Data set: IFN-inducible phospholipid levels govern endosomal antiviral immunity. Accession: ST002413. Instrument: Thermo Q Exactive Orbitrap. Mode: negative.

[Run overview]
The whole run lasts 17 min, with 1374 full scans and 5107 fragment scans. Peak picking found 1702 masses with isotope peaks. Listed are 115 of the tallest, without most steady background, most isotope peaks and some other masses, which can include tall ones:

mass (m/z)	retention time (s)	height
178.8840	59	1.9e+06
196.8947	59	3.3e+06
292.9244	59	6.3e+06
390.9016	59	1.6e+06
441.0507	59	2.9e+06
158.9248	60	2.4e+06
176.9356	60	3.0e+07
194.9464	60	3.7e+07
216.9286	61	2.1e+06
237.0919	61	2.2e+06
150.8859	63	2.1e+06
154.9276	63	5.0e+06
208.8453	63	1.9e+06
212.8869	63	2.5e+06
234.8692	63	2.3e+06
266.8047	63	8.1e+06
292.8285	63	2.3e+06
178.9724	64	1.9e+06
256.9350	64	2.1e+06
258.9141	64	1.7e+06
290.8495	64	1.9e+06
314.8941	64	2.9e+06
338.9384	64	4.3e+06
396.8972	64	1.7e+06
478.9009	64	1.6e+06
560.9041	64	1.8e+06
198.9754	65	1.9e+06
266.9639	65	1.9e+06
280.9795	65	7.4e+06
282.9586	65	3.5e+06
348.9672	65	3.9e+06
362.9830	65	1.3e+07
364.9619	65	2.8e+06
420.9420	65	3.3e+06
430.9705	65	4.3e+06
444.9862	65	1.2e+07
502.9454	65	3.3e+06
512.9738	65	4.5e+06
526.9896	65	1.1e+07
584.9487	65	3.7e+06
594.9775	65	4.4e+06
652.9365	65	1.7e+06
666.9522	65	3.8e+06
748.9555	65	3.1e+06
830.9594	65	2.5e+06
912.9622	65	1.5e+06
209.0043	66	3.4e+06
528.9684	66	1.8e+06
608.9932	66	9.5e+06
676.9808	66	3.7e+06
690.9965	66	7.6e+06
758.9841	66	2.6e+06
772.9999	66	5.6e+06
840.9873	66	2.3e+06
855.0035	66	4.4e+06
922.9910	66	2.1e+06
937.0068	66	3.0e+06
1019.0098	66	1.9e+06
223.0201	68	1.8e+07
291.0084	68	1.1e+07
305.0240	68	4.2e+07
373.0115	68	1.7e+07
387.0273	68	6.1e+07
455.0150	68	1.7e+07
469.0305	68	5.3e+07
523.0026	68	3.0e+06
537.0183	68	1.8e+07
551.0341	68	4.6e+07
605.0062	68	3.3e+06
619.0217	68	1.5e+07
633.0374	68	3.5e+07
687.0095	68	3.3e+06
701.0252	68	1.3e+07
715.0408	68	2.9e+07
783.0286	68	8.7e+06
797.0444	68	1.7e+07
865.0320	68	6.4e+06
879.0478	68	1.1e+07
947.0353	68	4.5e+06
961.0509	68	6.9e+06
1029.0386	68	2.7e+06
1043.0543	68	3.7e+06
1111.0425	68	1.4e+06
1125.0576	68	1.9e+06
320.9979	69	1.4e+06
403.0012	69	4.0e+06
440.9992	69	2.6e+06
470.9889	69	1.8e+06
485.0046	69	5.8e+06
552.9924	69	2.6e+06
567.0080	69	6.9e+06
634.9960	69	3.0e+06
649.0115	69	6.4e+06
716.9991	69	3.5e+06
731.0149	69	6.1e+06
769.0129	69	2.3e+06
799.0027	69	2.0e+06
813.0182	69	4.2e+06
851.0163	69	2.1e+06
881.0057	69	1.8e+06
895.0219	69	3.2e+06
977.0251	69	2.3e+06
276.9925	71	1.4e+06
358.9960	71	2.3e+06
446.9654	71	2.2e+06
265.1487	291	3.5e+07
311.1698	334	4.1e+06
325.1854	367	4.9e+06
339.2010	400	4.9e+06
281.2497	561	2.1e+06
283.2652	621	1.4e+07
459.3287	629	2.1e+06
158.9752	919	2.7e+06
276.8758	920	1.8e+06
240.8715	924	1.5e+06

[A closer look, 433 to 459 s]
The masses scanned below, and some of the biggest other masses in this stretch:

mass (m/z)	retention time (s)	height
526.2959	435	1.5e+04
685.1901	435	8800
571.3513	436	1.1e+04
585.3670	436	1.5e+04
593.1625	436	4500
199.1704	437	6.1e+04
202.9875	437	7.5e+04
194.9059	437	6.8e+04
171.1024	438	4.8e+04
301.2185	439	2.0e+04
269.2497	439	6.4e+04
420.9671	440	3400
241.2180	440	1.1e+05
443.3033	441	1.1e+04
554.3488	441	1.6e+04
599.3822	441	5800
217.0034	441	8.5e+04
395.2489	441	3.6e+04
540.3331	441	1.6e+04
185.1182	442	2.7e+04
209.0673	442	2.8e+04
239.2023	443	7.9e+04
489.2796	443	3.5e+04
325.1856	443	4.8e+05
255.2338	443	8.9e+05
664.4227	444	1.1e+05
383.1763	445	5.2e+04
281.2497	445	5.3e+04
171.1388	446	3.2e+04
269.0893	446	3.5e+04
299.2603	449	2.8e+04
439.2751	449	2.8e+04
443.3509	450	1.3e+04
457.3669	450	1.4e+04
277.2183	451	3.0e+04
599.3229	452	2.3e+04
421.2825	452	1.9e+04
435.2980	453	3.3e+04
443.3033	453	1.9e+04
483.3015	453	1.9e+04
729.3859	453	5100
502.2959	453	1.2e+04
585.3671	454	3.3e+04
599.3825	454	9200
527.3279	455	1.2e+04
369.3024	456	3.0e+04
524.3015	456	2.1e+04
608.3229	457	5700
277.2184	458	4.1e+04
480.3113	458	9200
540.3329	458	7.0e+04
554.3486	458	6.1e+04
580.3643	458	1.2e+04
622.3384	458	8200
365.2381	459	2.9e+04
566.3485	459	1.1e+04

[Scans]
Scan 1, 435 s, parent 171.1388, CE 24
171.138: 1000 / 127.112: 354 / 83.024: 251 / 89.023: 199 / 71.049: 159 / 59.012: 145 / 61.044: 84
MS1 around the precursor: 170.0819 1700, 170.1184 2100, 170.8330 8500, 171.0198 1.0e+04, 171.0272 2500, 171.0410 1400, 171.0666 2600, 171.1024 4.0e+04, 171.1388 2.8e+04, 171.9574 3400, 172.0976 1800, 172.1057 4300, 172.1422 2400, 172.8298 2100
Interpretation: Best ion formula, uncertain: C10H19O2-. A better scan would help confirm this. The spectrum may be mixed.

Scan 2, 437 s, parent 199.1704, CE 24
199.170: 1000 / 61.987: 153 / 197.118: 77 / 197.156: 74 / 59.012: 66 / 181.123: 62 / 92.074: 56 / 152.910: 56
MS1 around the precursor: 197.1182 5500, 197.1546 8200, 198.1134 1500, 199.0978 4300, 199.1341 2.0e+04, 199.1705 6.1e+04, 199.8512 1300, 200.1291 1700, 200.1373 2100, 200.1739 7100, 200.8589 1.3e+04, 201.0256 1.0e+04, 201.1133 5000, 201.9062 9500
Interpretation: Best ion formula, uncertain: C12H23O2-.

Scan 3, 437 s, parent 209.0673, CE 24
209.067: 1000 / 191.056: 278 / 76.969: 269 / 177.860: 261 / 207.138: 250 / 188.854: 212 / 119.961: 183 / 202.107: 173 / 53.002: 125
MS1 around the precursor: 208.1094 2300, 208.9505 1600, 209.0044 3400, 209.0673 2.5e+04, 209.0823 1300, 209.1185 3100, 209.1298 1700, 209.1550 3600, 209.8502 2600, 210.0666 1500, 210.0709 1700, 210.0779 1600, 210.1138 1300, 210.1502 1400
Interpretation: Reads as inorganic or metal-containing ion. A better scan would help confirm this.

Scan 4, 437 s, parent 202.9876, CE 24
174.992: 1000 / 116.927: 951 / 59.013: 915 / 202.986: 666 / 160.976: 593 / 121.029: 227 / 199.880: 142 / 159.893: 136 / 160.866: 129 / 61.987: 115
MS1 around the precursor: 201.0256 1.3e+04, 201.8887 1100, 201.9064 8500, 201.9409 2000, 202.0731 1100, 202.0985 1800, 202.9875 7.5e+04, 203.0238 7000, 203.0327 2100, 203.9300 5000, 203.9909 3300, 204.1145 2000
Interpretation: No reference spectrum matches. No formula scored well. Precursor loses CO to 174.992, C2H2O to 160.976.

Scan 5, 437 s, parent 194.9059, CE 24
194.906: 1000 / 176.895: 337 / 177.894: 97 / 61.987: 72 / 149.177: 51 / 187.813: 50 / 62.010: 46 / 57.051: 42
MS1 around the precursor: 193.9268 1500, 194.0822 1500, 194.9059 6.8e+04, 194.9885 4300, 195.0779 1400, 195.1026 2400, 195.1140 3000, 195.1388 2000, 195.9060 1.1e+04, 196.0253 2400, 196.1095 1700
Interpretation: Reads as inorganic or metal-containing ion.

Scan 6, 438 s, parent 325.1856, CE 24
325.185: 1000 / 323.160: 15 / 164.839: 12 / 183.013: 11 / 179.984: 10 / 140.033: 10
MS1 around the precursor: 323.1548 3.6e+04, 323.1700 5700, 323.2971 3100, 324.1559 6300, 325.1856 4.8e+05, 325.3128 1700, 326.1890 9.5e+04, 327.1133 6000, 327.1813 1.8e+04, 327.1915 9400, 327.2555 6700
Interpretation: Best ion formula, uncertain: C18H29O3S-. A better scan would help confirm this.

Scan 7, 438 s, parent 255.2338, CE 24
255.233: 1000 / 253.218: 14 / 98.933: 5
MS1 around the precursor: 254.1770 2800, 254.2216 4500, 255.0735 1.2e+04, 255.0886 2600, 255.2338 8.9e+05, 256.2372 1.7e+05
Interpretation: Best ion formula, uncertain: C16H31O2-. A better scan would help confirm this.

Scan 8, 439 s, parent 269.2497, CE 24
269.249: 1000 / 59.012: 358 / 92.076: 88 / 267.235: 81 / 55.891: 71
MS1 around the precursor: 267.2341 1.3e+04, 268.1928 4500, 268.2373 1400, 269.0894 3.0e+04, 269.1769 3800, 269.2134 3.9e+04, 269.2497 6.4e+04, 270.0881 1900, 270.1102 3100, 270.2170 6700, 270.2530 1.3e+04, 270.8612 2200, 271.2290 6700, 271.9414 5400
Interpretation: Best ion formula, uncertain: C17H33O2-. The spectrum may be mixed.
Peak formulas, by exact mass:
- 59.012 C2H3O2-
- 269.249 C17H33O2- precursor

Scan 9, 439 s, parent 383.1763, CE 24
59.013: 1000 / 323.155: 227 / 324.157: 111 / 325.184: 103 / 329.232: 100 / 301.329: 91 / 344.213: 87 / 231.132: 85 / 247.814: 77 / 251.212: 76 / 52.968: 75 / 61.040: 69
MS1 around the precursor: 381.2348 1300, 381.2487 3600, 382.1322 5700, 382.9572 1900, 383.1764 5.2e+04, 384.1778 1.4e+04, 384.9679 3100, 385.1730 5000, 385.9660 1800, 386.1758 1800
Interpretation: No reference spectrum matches. No formula scored well. Precursor loses C2H4O2 to 323.155.

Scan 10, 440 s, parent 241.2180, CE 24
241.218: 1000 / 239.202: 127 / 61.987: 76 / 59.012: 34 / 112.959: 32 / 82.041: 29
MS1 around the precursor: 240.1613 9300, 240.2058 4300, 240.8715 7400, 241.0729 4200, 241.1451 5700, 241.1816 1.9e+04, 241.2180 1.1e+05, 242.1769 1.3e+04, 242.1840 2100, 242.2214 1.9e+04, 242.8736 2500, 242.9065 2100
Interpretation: Composition C15H29O2-; not identified further.

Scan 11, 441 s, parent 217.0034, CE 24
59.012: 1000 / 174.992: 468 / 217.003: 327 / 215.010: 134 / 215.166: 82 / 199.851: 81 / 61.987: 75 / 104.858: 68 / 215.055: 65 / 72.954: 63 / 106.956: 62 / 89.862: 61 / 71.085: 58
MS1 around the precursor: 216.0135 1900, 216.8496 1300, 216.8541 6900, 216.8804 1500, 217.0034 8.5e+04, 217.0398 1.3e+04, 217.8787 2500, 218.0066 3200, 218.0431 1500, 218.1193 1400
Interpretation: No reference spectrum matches. Ranked ion formulas (unconfirmed): C4H11O6P2-, score 0.39. Precursor loses C2H2O to 174.992.

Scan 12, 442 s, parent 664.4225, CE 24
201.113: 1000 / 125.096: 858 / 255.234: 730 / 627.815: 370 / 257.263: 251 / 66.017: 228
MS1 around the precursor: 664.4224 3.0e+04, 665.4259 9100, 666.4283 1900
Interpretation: Tentatively the lipid PC 25:1;O2 (C33H64NO10P, [M-H]-).
Peak formulas, by exact mass:
- 125.096 C8H13O-
- 201.113 C10H17O4-
- 255.234 C16H31O2-

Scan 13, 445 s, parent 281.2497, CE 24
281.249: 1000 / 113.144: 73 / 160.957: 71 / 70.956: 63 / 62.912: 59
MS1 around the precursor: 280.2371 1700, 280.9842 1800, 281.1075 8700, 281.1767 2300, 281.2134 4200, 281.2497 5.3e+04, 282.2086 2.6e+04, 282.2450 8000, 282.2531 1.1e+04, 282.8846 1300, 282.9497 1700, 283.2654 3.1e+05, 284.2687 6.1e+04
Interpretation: Best ion formula, uncertain: C18H33O2-. A better scan would help confirm this.

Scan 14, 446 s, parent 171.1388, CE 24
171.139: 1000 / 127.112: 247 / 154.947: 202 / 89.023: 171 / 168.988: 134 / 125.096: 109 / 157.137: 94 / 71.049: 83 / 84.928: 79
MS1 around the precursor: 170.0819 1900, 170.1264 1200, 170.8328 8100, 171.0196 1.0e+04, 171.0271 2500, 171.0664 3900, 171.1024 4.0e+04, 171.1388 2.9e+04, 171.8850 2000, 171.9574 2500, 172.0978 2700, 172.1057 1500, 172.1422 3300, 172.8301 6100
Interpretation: Best ion formula, uncertain: C10H19O2-. The spectrum may be mixed.

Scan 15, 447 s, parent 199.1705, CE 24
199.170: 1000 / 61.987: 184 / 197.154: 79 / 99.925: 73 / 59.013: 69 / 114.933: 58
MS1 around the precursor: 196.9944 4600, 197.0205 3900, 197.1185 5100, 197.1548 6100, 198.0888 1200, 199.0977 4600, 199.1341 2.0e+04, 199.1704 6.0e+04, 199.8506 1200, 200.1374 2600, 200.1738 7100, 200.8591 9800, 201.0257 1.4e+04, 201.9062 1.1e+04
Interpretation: Best ion formula, uncertain: C12H23O2-.

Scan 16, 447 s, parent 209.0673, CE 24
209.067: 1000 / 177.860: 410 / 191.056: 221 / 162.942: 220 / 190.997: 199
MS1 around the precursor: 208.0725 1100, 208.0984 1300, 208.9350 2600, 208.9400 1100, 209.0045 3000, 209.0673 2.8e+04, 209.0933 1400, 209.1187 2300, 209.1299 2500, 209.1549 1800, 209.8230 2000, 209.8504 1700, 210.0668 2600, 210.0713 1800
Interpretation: Reads as inorganic or metal-containing ion. A better scan would help confirm this.

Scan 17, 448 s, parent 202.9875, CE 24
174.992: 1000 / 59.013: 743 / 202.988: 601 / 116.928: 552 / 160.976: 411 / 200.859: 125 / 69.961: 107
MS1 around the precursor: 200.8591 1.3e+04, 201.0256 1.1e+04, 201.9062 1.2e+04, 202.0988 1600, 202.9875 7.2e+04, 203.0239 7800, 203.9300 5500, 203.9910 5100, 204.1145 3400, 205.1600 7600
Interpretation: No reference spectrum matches. No formula scored well. Precursor loses CO to 174.992, C2H2O to 160.976.

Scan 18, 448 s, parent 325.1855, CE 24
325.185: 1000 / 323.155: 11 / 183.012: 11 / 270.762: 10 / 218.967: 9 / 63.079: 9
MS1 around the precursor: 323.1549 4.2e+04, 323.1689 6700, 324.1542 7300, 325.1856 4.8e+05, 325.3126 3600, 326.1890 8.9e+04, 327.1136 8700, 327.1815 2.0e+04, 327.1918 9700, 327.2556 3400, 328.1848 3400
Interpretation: Best ion formula, uncertain: C18H29O3S-. A better scan would help confirm this.

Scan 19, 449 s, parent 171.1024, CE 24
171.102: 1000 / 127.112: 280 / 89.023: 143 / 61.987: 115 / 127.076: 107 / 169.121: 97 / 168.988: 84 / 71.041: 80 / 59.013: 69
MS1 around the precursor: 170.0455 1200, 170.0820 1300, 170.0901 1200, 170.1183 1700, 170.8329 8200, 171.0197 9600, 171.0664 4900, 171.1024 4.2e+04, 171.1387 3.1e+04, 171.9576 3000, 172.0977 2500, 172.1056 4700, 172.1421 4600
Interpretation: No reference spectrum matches. No formula scored well. Precursor loses CO2 to 127.112. The spectrum may be mixed.

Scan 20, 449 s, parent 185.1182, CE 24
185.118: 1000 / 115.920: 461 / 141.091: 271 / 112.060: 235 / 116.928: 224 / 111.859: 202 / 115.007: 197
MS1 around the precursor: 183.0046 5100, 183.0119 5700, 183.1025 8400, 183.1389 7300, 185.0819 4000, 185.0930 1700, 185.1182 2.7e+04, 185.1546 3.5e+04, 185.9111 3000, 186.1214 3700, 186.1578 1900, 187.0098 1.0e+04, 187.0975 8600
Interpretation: Best ion formula, uncertain: C10H17O3-. A better scan would help confirm this. The spectrum may be mixed.

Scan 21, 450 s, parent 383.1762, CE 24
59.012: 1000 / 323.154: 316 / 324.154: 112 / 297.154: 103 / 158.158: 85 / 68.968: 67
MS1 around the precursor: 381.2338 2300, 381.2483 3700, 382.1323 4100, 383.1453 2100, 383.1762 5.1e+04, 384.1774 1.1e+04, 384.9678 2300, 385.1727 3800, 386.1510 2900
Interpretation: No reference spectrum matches. Ranked ion formulas (unconfirmed): C25H23N2O2-, score 0.27. Precursor loses C2H4O2 to 323.154.

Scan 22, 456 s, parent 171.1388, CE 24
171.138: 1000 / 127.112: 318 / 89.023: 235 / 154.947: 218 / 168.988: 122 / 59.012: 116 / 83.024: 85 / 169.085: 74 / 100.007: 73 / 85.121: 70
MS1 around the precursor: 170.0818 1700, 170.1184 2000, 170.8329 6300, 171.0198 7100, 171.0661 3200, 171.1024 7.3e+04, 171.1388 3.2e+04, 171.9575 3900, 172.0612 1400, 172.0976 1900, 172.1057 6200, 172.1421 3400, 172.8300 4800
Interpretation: Composition C10H19O2-; not identified further. A better scan would help confirm this. The spectrum may be mixed.

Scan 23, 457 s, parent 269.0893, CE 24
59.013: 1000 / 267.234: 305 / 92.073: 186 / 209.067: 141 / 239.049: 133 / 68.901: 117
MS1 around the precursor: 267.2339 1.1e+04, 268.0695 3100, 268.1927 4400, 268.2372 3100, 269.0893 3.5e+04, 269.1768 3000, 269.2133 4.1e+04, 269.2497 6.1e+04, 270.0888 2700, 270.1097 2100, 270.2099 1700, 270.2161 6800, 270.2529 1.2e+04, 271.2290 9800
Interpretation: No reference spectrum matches. No formula scored well. The spectrum may be mixed.

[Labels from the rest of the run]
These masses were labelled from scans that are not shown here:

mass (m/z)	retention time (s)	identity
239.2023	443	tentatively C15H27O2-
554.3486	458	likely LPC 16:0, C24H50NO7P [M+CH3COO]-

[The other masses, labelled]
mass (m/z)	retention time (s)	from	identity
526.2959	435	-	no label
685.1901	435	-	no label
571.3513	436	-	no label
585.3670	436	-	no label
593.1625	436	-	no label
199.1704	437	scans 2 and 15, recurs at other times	tentatively C12H23O2- (perhaps background, or a peak's tail)
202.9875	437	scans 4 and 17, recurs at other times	no label (perhaps background, or a peak's tail)
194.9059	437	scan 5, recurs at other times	probably an inorganic or metal-containing ion (perhaps background, or a peak's tail)
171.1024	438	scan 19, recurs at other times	no label (perhaps background, or a peak's tail)
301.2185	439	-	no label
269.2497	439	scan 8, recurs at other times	tentatively C17H33O2- (the spectrum may be mixed) (perhaps background, or a peak's tail)
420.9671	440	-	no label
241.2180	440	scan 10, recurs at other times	probably C15H29O2- (perhaps background, or a peak's tail)
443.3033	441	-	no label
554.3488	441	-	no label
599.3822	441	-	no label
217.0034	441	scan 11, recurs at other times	no label (perhaps background, or a peak's tail)
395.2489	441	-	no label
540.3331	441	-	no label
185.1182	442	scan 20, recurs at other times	tentatively C10H17O3- (the spectrum may be mixed) (perhaps background, or a peak's tail)
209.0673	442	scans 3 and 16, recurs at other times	probably an inorganic or metal-containing ion (perhaps background, or a peak's tail)
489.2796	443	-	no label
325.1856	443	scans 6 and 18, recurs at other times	tentatively C18H29O3S- (perhaps background, or a peak's tail)
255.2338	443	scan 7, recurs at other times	tentatively C16H31O2- (perhaps background, or a peak's tail)
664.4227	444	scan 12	tentatively PC 25:1;O2, C33H64NO10P [M-H]-
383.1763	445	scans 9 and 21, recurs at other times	no label (perhaps background, or a peak's tail)
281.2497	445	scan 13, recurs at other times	tentatively C18H33O2- (perhaps background, or a peak's tail)
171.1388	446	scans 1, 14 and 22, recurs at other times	tentatively C10H19O2- (the spectrum may be mixed) (perhaps background, or a peak's tail)
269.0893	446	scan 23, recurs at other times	no label (perhaps background, or a peak's tail)
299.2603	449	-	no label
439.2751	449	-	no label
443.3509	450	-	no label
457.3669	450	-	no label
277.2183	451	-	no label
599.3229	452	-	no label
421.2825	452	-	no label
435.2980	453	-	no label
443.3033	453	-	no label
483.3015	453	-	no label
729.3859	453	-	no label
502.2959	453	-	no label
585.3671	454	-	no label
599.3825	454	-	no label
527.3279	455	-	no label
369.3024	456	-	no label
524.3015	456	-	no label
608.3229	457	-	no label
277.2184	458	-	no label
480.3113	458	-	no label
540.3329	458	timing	probably [M+HCOO]- of the molecule that gives 554.3486 (likely LPC 16:0)
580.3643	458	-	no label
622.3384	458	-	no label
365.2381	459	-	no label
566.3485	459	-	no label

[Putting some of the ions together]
- At 458 s, 2 masses probably come from one molecule, likely LPC 16:0 (C24H50NO7P): 554.3486 [M+CH3COO]- and 540.3329 [M+HCOO]-.